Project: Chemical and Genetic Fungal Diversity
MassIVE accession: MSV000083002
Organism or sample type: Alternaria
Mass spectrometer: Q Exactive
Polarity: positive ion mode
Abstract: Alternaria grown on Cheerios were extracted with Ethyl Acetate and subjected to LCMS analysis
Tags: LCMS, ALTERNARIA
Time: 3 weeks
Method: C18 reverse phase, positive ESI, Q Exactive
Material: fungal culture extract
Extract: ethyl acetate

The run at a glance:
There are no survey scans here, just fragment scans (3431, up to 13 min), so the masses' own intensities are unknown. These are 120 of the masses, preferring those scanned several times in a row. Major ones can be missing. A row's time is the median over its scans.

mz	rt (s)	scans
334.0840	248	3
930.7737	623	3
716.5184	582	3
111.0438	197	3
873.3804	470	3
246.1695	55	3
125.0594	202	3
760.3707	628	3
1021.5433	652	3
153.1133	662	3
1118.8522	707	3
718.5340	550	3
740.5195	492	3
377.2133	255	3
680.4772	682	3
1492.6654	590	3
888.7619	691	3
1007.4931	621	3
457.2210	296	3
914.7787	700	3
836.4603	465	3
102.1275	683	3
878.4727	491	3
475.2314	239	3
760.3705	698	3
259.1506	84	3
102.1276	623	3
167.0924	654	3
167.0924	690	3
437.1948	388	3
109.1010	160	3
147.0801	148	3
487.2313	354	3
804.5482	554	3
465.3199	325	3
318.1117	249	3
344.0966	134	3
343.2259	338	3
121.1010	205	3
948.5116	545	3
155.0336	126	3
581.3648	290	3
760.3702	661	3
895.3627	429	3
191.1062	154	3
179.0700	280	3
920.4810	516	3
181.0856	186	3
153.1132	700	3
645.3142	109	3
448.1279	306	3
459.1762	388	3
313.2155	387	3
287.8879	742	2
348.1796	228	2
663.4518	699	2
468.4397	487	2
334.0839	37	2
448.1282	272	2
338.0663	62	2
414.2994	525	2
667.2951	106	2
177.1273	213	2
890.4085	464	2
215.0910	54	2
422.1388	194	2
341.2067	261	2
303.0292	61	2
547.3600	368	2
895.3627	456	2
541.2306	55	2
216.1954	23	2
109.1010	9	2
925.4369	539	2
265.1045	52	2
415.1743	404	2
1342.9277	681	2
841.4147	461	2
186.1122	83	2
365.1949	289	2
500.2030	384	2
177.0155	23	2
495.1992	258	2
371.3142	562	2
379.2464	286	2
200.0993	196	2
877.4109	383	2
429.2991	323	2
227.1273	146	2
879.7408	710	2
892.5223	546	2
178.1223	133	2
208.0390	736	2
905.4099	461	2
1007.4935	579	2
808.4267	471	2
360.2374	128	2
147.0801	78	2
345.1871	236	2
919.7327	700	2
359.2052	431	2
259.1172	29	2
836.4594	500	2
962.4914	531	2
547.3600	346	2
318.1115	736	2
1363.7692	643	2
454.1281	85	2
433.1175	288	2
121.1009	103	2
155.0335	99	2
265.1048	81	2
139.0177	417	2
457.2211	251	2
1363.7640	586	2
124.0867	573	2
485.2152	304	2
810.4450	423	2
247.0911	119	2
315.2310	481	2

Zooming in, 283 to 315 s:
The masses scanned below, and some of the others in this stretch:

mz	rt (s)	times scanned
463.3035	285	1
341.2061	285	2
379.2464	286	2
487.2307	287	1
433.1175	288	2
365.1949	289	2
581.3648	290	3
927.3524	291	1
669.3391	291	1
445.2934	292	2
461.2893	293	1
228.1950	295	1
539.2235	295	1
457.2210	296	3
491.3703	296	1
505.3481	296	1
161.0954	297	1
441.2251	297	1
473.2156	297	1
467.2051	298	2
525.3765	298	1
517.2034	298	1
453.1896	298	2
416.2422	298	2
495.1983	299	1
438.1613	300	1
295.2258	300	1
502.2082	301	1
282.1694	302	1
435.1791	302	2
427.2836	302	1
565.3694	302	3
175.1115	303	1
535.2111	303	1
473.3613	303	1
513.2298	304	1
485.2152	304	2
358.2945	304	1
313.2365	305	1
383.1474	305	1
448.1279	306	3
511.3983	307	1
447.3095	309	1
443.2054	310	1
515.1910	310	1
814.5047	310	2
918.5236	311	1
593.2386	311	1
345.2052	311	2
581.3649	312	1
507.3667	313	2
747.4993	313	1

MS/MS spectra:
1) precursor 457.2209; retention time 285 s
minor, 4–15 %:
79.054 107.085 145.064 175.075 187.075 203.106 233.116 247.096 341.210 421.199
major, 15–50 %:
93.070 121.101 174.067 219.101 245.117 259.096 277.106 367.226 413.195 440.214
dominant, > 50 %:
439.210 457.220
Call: Tentative composition C26H33O7+. Estimated probability 0.83.
Assigned peaks: 457.220 C26H33O7+ (precursor); 439.210 C26H31O6+ (loss of H2O); 421.199 C26H29O5+ (loss of 2 H2O); 413.195 C24H29O6+ (loss of C2H4O); 367.226 C24H31O3+ (loss of C2H2O4); 341.210 C22H29O3+ (loss of C4H4O4); 277.106 C15H17O5+ (loss of C11H16O2); 259.096 C15H15O4+ (loss of C11H18O3); 247.096 C14H15O4+; 245.117 C15H17O3+; 233.116 C14H17O3+; 219.101 C13H15O3+; 203.106 C13H15O2+; 187.075 C12H11O2+; 175.075 C11H11O2+; 174.067 C11H10O2+•; 145.064 C10H9O+; 107.085 C8H11+; 93.070 C7H9+; 79.054 C6H7+

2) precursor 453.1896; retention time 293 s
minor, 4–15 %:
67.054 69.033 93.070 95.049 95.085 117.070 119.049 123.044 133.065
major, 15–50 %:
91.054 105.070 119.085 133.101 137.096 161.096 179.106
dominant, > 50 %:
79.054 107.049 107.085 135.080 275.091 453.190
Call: Tentative composition C26H29O7+. Estimated probability 0.80.
Assigned peaks: 453.190 C26H29O7+ (precursor); 275.091 C15H15O5+ (loss of C11H14O2); 179.106 C11H15O2+; 161.096 C11H13O+; 137.096 C9H13O+; 135.080 C9H11O+; 133.101 C10H13+; 133.065 C9H9O+; 123.044 C7H7O2+; 119.085 C9H11+; 119.049 C8H7O+; 117.070 C9H9+; 107.085 C8H11+; 107.049 C7H7O+; 105.070 C8H9+; 95.085 C7H11+; 95.049 C6H7O+; 93.070 C7H9+; 91.054 C7H7+; 79.054 C6H7+; 69.033 C4H5O+; 67.054 C5H7+

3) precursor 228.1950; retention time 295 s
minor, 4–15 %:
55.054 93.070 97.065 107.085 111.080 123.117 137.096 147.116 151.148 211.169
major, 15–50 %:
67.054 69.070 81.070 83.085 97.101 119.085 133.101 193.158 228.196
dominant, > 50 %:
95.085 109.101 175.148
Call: The ion is C13H26NO2+. Estimated probability 1.00. Likely class: Fatty Acyls.
Assigned peaks: 228.196 C13H26NO2+ (precursor); 211.169 C13H23O2+ (loss of NH3); 193.158 C13H21O+ (loss of H2O + NH3); 175.148 C13H19+ (loss of 2 H2O + NH3); 151.148 C11H19+ (loss of C2H7NO2); 147.116 C11H15+; 133.101 C10H13+; 123.117 C9H15+ (loss of C4H11NO2); 119.085 C9H11+; 111.080 C7H11O+ (loss of C6H15NO); 109.101 C8H13+ (loss of C5H13NO2); 107.085 C8H11+; 97.101 C7H13+ (loss of C6H13NO2); 97.065 C6H9O+ (loss of C7H17NO); 95.085 C7H11+ (loss of C6H15NO2); 93.070 C7H9+; 83.085 C6H11+ (loss of C7H15NO2); 81.070 C6H9+ (loss of C7H17NO2); 69.070 C5H9+ (loss of C8H17NO2); 67.054 C5H7+ (loss of C8H19NO2); 55.054 C4H7+ (loss of C9H19NO2)

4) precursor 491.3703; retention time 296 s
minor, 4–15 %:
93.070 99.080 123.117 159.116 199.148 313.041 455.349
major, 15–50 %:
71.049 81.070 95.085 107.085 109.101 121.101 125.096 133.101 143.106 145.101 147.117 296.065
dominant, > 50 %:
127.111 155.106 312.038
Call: The ion is C30H51O5+. Estimated probability 1.00. Likely class: Prenol lipids.
Assigned peaks: 455.349 C30H47O3+ (loss of 2 H2O); 199.148 C15H19+; 159.116 C12H15+; 155.106 C9H15O2+; 147.117 C11H15+; 145.101 C11H13+; 143.106 C8H15O2+; 133.101 C10H13+; 127.111 C8H15O+; 125.096 C8H13O+; 123.117 C9H15+; 109.101 C8H13+; 107.085 C8H11+; 99.080 C6H11O+; 95.085 C7H11+; 93.070 C7H9+; 81.070 C6H9+; 71.049 C4H7O+

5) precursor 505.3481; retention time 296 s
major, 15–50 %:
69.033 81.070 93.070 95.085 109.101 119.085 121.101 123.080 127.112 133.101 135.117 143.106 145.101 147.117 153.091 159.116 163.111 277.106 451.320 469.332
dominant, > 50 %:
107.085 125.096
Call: Fragments with one fitting formula: 163.111 C11H15O+, 159.116 C12H15+, 147.117 C11H15+, 145.101 C11H13+, 143.106 C8H15O2+, 135.117 C10H15+, 133.101 C10H13+, 127.112 C8H15O+, 125.096 C8H13O+, 123.080 C8H11O+, 119.085 C9H11+, 109.101 C8H13+, 107.085 C8H11+, 95.085 C7H11+, 93.070 C7H9+, 81.070 C6H9+, 69.033 C4H5O+. No formula scored well. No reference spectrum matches.

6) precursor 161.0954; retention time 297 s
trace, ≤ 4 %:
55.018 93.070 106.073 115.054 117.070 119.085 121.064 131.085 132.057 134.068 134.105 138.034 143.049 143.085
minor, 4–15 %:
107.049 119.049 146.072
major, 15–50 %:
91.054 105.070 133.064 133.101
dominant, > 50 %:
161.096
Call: The ion is C11H13O+. Estimated probability 1.00.
Assigned peaks: 161.096 C11H13O+ (precursor); 146.072 C10H10O+•; 143.085 C11H11+ (loss of H2O); 133.101 C10H13+ (loss of CO); 133.064 C9H9O+ (loss of C2H4); 131.085 C10H11+ (loss of CH2O); 121.064 C8H9O+ (loss of C3H4); 119.085 C9H11+ (loss of C2H2O); 119.049 C8H7O+ (loss of C3H6); 117.070 C9H9+ (loss of C2H4O); 115.054 C9H7+ (loss of C2H6O); 107.049 C7H7O+ (loss of C4H6); 105.070 C8H9+ (loss of C3H4O); 93.070 C7H9+ (loss of C4H4O); 91.054 C7H7+ (loss of C4H6O); 55.018 C3H3O+ (loss of C8H10)

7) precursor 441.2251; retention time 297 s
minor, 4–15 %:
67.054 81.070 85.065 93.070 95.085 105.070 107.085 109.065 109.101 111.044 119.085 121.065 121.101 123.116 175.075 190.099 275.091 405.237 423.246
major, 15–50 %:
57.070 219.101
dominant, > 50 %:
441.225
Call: Tentative composition C26H33O6+. Estimated probability 0.79.
Assigned peaks: 441.225 C26H33O6+ (precursor); 275.091 C15H15O5+ (loss of C11H18O); 219.101 C13H15O3+; 190.099 C12H14O2+•; 175.075 C11H11O2+; 123.116 C9H15+; 121.065 C8H9O+; 119.085 C9H11+; 111.044 C6H7O2+; 109.101 C8H13+; 109.065 C7H9O+; 107.085 C8H11+; 105.070 C8H9+; 95.085 C7H11+; 93.070 C7H9+; 85.065 C5H9O+; 81.070 C6H9+; 67.054 C5H7+; 57.070 C4H9+

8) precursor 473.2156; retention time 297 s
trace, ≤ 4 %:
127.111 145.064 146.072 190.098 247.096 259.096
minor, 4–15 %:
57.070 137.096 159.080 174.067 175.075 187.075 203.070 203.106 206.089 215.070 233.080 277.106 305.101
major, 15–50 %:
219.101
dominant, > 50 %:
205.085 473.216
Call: Tentative composition C26H33O8+. Estimated probability 0.82.
Assigned peaks: 473.216 C26H33O8+ (precursor); 305.101 C16H17O6+ (loss of C10H16O2); 277.106 C15H17O5+ (loss of C11H16O3); 233.080 C13H13O4+; 219.101 C13H15O3+; 215.070 C13H11O3+; 205.085 C12H13O3+; 203.106 C13H15O2+; 203.070 C12H11O3+; 187.075 C12H11O2+; 175.075 C11H11O2+; 174.067 C11H10O2+•; 159.080 C11H11O+; 137.096 C9H13O+; 57.070 C4H9+

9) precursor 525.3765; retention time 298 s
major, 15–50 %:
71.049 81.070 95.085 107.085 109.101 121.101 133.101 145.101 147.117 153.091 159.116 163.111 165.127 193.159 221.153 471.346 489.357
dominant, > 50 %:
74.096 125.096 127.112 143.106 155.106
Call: C30H53O7+; most likely C30H52O7 as [M+H]+. No structure assigned. Estimated probability 0.89. Likely class: Prenol lipids.
Assigned peaks: 489.357 C30H49O5+ (loss of 2 H2O); 471.346 C30H47O4+ (loss of 3 H2O); 221.153 C14H21O2+; 193.159 C13H21O+; 165.127 C11H17O+; 163.111 C11H15O+; 159.116 C12H15+; 155.106 C9H15O2+; 153.091 C9H13O2+; 147.117 C11H15+; 145.101 C11H13+; 143.106 C8H15O2+; 133.101 C10H13+; 127.112 C8H15O+; 125.096 C8H13O+; 109.101 C8H13+; 107.085 C8H11+; 95.085 C7H11+; 81.070 C6H9+; 71.049 C4H7O+

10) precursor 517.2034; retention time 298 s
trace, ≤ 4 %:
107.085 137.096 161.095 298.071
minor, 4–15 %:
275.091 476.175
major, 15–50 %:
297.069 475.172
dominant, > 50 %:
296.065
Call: Tentative composition C25H34NaO10+. This scan alone may not settle the call. Estimated probability 0.70.
Assigned peaks: 296.065 C15H13NaO5+•; 275.091 C15H15O5+

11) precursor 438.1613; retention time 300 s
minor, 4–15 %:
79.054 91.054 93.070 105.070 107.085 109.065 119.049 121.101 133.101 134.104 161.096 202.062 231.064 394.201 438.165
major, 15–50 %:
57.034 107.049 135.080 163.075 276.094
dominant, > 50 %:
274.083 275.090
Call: Fragments with one fitting formula: 135.080 C9H11O+, 133.101 C10H13+, 109.065 C7H9O+, 107.085 C8H11+, 107.049 C7H7O+, 105.070 C8H9+, 93.070 C7H9+, 91.054 C7H7+, 79.054 C6H7+, 57.034 C3H5O+. No formula scored well. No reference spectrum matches.

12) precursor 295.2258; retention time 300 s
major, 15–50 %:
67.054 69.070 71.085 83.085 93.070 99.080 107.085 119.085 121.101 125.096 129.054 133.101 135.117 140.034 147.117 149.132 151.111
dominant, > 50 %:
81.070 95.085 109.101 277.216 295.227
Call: The ion is C18H31O3+. Estimated probability 0.99. Likely class: Fatty Acyls.
Assigned peaks: 295.227 C18H31O3+ (precursor); 277.216 C18H29O2+ (loss of H2O); 151.111 C10H15O+ (loss of C8H16O2); 149.132 C11H17+ (loss of C7H14O3); 147.117 C11H15+ (loss of C7H16O3); 135.117 C10H15+ (loss of C8H16O3); 133.101 C10H13+ (loss of C8H18O3); 129.054 C6H9O3+ (loss of C12H22); 125.096 C8H13O+ (loss of C10H18O2); 119.085 C9H11+ (loss of C9H20O3); 109.101 C8H13+ (loss of C10H18O3); 107.085 C8H11+ (loss of C10H20O3); 99.080 C6H11O+ (loss of C12H20O2); 95.085 C7H11+; 93.070 C7H9+; 83.085 C6H11+; 81.070 C6H9+; 71.085 C5H11+; 69.070 C5H9+; 67.054 C5H7+

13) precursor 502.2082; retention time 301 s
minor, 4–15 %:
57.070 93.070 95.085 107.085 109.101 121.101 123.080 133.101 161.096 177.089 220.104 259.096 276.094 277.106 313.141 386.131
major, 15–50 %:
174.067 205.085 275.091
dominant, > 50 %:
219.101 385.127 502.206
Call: Fragments with one fitting formula: 133.101 C10H13+, 123.080 C8H11O+, 109.101 C8H13+, 107.085 C8H11+, 95.085 C7H11+, 93.070 C7H9+, 57.070 C4H9+. No formula scored well. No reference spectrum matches.

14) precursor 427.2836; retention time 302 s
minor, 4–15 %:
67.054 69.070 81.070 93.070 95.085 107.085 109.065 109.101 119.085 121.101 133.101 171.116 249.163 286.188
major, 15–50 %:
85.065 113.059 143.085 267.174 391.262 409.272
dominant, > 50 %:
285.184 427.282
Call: The ion is C27H39O4+. Estimated probability 1.00.
Assigned peaks: 427.282 C27H39O4+ (precursor); 409.272 C27H37O3+ (loss of H2O); 391.262 C27H35O2+ (loss of 2 H2O); 285.184 C19H25O2+ (loss of C8H14O2); 267.174 C19H23O+ (loss of C8H16O3); 249.163 C19H21+ (loss of C8H18O4); 171.116 C13H15+; 143.085 C11H11+; 133.101 C10H13+; 119.085 C9H11+; 113.059 C6H9O2+; 109.101 C8H13+; 109.065 C7H9O+; 107.085 C8H11+; 95.085 C7H11+; 93.070 C7H9+; 85.065 C5H9O+; 81.070 C6H9+; 69.070 C5H9+; 67.054 C5H7+

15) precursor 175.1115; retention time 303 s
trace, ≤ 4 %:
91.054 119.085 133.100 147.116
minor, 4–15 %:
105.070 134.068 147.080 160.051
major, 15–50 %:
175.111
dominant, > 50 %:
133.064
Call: The ion is C12H15O+. May be an in-source fragment. Estimated probability 0.99.
Assigned peaks: 175.111 C12H15O+ (precursor); 147.080 C10H11O+ (loss of C2H4); 133.064 C9H9O+ (loss of C3H6); 105.070 C8H9+ (loss of C4H6O)

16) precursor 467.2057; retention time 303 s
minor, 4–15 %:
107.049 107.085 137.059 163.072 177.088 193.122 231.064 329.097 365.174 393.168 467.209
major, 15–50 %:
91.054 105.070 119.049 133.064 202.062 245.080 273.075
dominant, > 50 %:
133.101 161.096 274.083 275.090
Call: Tentative composition C27H31O7+. Another ion of the same compound would help confirm this. Estimated probability 0.73.
Assigned peaks: 467.209 C27H31O7+ (precursor); 393.168 C24H25O5+ (loss of C3H6O2); 365.174 C23H25O4+ (loss of C4H6O3); 275.090 C15H15O5+ (loss of C12H16O2); 274.083 C15H14O5+•; 273.075 C15H13O5+ (loss of C12H18O2); 245.080 C14H13O4+; 231.064 C13H11O4+; 202.062 C12H10O3+•; 193.122 C12H17O2+; 161.096 C11H13O+; 137.059 C8H9O2+; 133.101 C10H13+; 133.064 C9H9O+; 119.049 C8H7O+; 107.085 C8H11+; 107.049 C7H7O+; 105.070 C8H9+; 91.054 C7H7+

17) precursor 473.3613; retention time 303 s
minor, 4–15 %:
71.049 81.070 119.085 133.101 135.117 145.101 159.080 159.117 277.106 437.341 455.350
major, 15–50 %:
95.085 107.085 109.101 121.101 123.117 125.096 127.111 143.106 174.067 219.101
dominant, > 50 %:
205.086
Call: The ion is C30H49O4+. Estimated probability 1.00.
Assigned peaks: 455.350 C30H47O3+ (loss of H2O); 437.341 C30H45O2+ (loss of 2 H2O); 219.101 C13H15O3+; 205.086 C12H13O3+; 174.067 C11H10O2+•; 159.117 C12H15+; 159.080 C11H11O+; 145.101 C11H13+; 143.106 C8H15O2+; 135.117 C10H15+; 133.101 C10H13+; 127.111 C8H15O+; 125.096 C8H13O+; 123.117 C9H15+; 119.085 C9H11+; 109.101 C8H13+; 107.085 C8H11+; 95.085 C7H11+; 81.070 C6H9+; 71.049 C4H7O+

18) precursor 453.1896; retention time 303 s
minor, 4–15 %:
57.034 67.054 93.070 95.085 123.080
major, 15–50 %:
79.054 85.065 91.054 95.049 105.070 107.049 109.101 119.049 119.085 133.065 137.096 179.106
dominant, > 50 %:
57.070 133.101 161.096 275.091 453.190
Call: The ion is C26H29O7+. Estimated probability 0.99.
Assigned peaks: 453.190 C26H29O7+ (precursor); 275.091 C15H15O5+ (loss of C11H14O2); 179.106 C11H15O2+; 161.096 C11H13O+; 137.096 C9H13O+; 133.101 C10H13+; 133.065 C9H9O+; 123.080 C8H11O+; 119.085 C9H11+; 119.049 C8H7O+; 109.101 C8H13+; 107.049 C7H7O+; 105.070 C8H9+; 95.085 C7H11+; 95.049 C6H7O+; 93.070 C7H9+; 91.054 C7H7+; 85.065 C5H9O+; 79.054 C6H7+; 67.054 C5H7+; 57.070 C4H9+; 57.034 C3H5O+

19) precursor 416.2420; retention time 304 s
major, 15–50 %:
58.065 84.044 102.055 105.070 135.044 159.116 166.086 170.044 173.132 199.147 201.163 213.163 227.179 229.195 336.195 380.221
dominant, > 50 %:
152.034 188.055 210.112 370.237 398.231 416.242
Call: C24H34NO5+; most likely C24H33NO5 as [M+H]+. No structure assigned. Estimated probability 0.99.
Assigned peaks: 416.242 C24H34NO5+ (precursor); 398.231 C24H32NO4+ (loss of H2O); 380.221 C24H30NO3+ (loss of 2 H2O); 370.237 C23H32NO3+ (loss of CH2O2); 336.195 C22H26NO2+; 229.195 C17H25+ (loss of C7H9NO5); 227.179 C17H23+ (loss of C7H11NO5); 213.163 C16H21+; 210.112 C11H16NO3+; 201.163 C15H21+; 199.147 C15H19+; 188.055 C7H10NO5+; 173.132 C13H17+; 170.044 C7H8NO4+; 166.086 C9H12NO2+; 159.116 C12H15+; 152.034 C7H6NO3+; 135.044 C8H7O2+; 105.070 C8H9+; 102.055 C4H8NO2+; 84.044 C4H6NO+; 58.065 C3H8N+

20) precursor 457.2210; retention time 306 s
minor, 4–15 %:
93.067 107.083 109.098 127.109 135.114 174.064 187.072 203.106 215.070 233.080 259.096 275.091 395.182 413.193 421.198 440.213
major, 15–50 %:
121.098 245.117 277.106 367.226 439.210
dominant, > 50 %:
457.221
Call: C26H33O7+; most likely C26H32O7 as [M+H]+. No structure assigned.

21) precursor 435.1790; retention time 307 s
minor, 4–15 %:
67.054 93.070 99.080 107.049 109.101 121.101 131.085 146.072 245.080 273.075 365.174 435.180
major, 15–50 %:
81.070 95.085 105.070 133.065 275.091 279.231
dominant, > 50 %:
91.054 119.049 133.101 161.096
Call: Tentative composition C26H27O6+. Estimated probability 0.61.
Assigned peaks: 435.180 C26H27O6+ (precursor); 365.174 C23H25O4+ (loss of C3H2O2); 275.091 C15H15O5+ (loss of C11H12O); 273.075 C15H13O5+ (loss of C11H14O); 245.080 C14H13O4+ (loss of C12H14O2); 161.096 C11H13O+; 133.101 C10H13+; 133.065 C9H9O+; 131.085 C10H11+; 119.049 C8H7O+; 109.101 C8H13+; 107.049 C7H7O+; 105.070 C8H9+; 99.080 C6H11O+; 95.085 C7H11+; 93.070 C7H9+; 91.054 C7H7+; 81.070 C6H9+; 67.054 C5H7+

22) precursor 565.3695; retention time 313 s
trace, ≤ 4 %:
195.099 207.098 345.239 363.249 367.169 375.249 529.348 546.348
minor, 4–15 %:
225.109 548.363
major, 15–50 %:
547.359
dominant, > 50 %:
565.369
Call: C30H54NaO8+; most likely C30H54O8 as [M+Na]+. No structure assigned. Estimated probability 0.85. Likely class: Prenol lipids.
Assigned peaks: 565.369 C30H54NaO8+ (precursor); 547.359 C30H52NaO7+ (loss of H2O); 363.249 C20H36NaO4+; 345.239 C20H34NaO3+; 225.109 C10H18NaO4+

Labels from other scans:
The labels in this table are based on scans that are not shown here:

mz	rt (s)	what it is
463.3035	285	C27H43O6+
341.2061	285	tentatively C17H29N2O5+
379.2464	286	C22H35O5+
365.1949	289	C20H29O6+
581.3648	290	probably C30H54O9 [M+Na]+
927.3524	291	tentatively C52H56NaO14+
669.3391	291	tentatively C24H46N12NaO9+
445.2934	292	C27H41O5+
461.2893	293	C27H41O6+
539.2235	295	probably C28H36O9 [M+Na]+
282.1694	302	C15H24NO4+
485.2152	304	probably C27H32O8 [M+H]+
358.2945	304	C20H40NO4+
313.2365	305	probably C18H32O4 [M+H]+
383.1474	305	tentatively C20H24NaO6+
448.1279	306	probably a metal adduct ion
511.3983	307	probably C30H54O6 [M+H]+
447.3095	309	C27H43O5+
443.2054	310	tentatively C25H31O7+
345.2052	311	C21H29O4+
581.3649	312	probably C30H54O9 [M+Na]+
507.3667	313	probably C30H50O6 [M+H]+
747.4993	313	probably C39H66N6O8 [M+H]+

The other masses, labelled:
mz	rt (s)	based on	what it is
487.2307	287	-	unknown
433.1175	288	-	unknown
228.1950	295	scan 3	C13H26NO2+
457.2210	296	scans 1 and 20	probably C26H32O7 [M+H]+
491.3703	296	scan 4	C30H51O5+
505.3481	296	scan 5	unknown
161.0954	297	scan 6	C11H13O+
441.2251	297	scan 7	tentatively C26H33O6+
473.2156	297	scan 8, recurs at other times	tentatively C26H33O8+ (perhaps background, or a peak's tail)
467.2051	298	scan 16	tentatively C27H31O7+
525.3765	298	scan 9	probably C30H52O7 [M+H]+
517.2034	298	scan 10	tentatively C25H34NaO10+
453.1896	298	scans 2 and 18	tentatively C26H29O7+
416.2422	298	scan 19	probably C24H33NO5 [M+H]+
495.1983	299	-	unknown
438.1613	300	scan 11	unknown
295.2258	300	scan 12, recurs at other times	C18H31O3+ (perhaps background, or a peak's tail)
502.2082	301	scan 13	unknown
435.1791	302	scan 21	tentatively C26H27O6+
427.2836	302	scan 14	C27H39O4+
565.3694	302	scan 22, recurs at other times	probably C30H54O8 [M+Na]+ (perhaps background, or a peak's tail)
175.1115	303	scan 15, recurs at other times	C12H15O+ (perhaps background, or a peak's tail)
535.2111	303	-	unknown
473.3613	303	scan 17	C30H49O4+
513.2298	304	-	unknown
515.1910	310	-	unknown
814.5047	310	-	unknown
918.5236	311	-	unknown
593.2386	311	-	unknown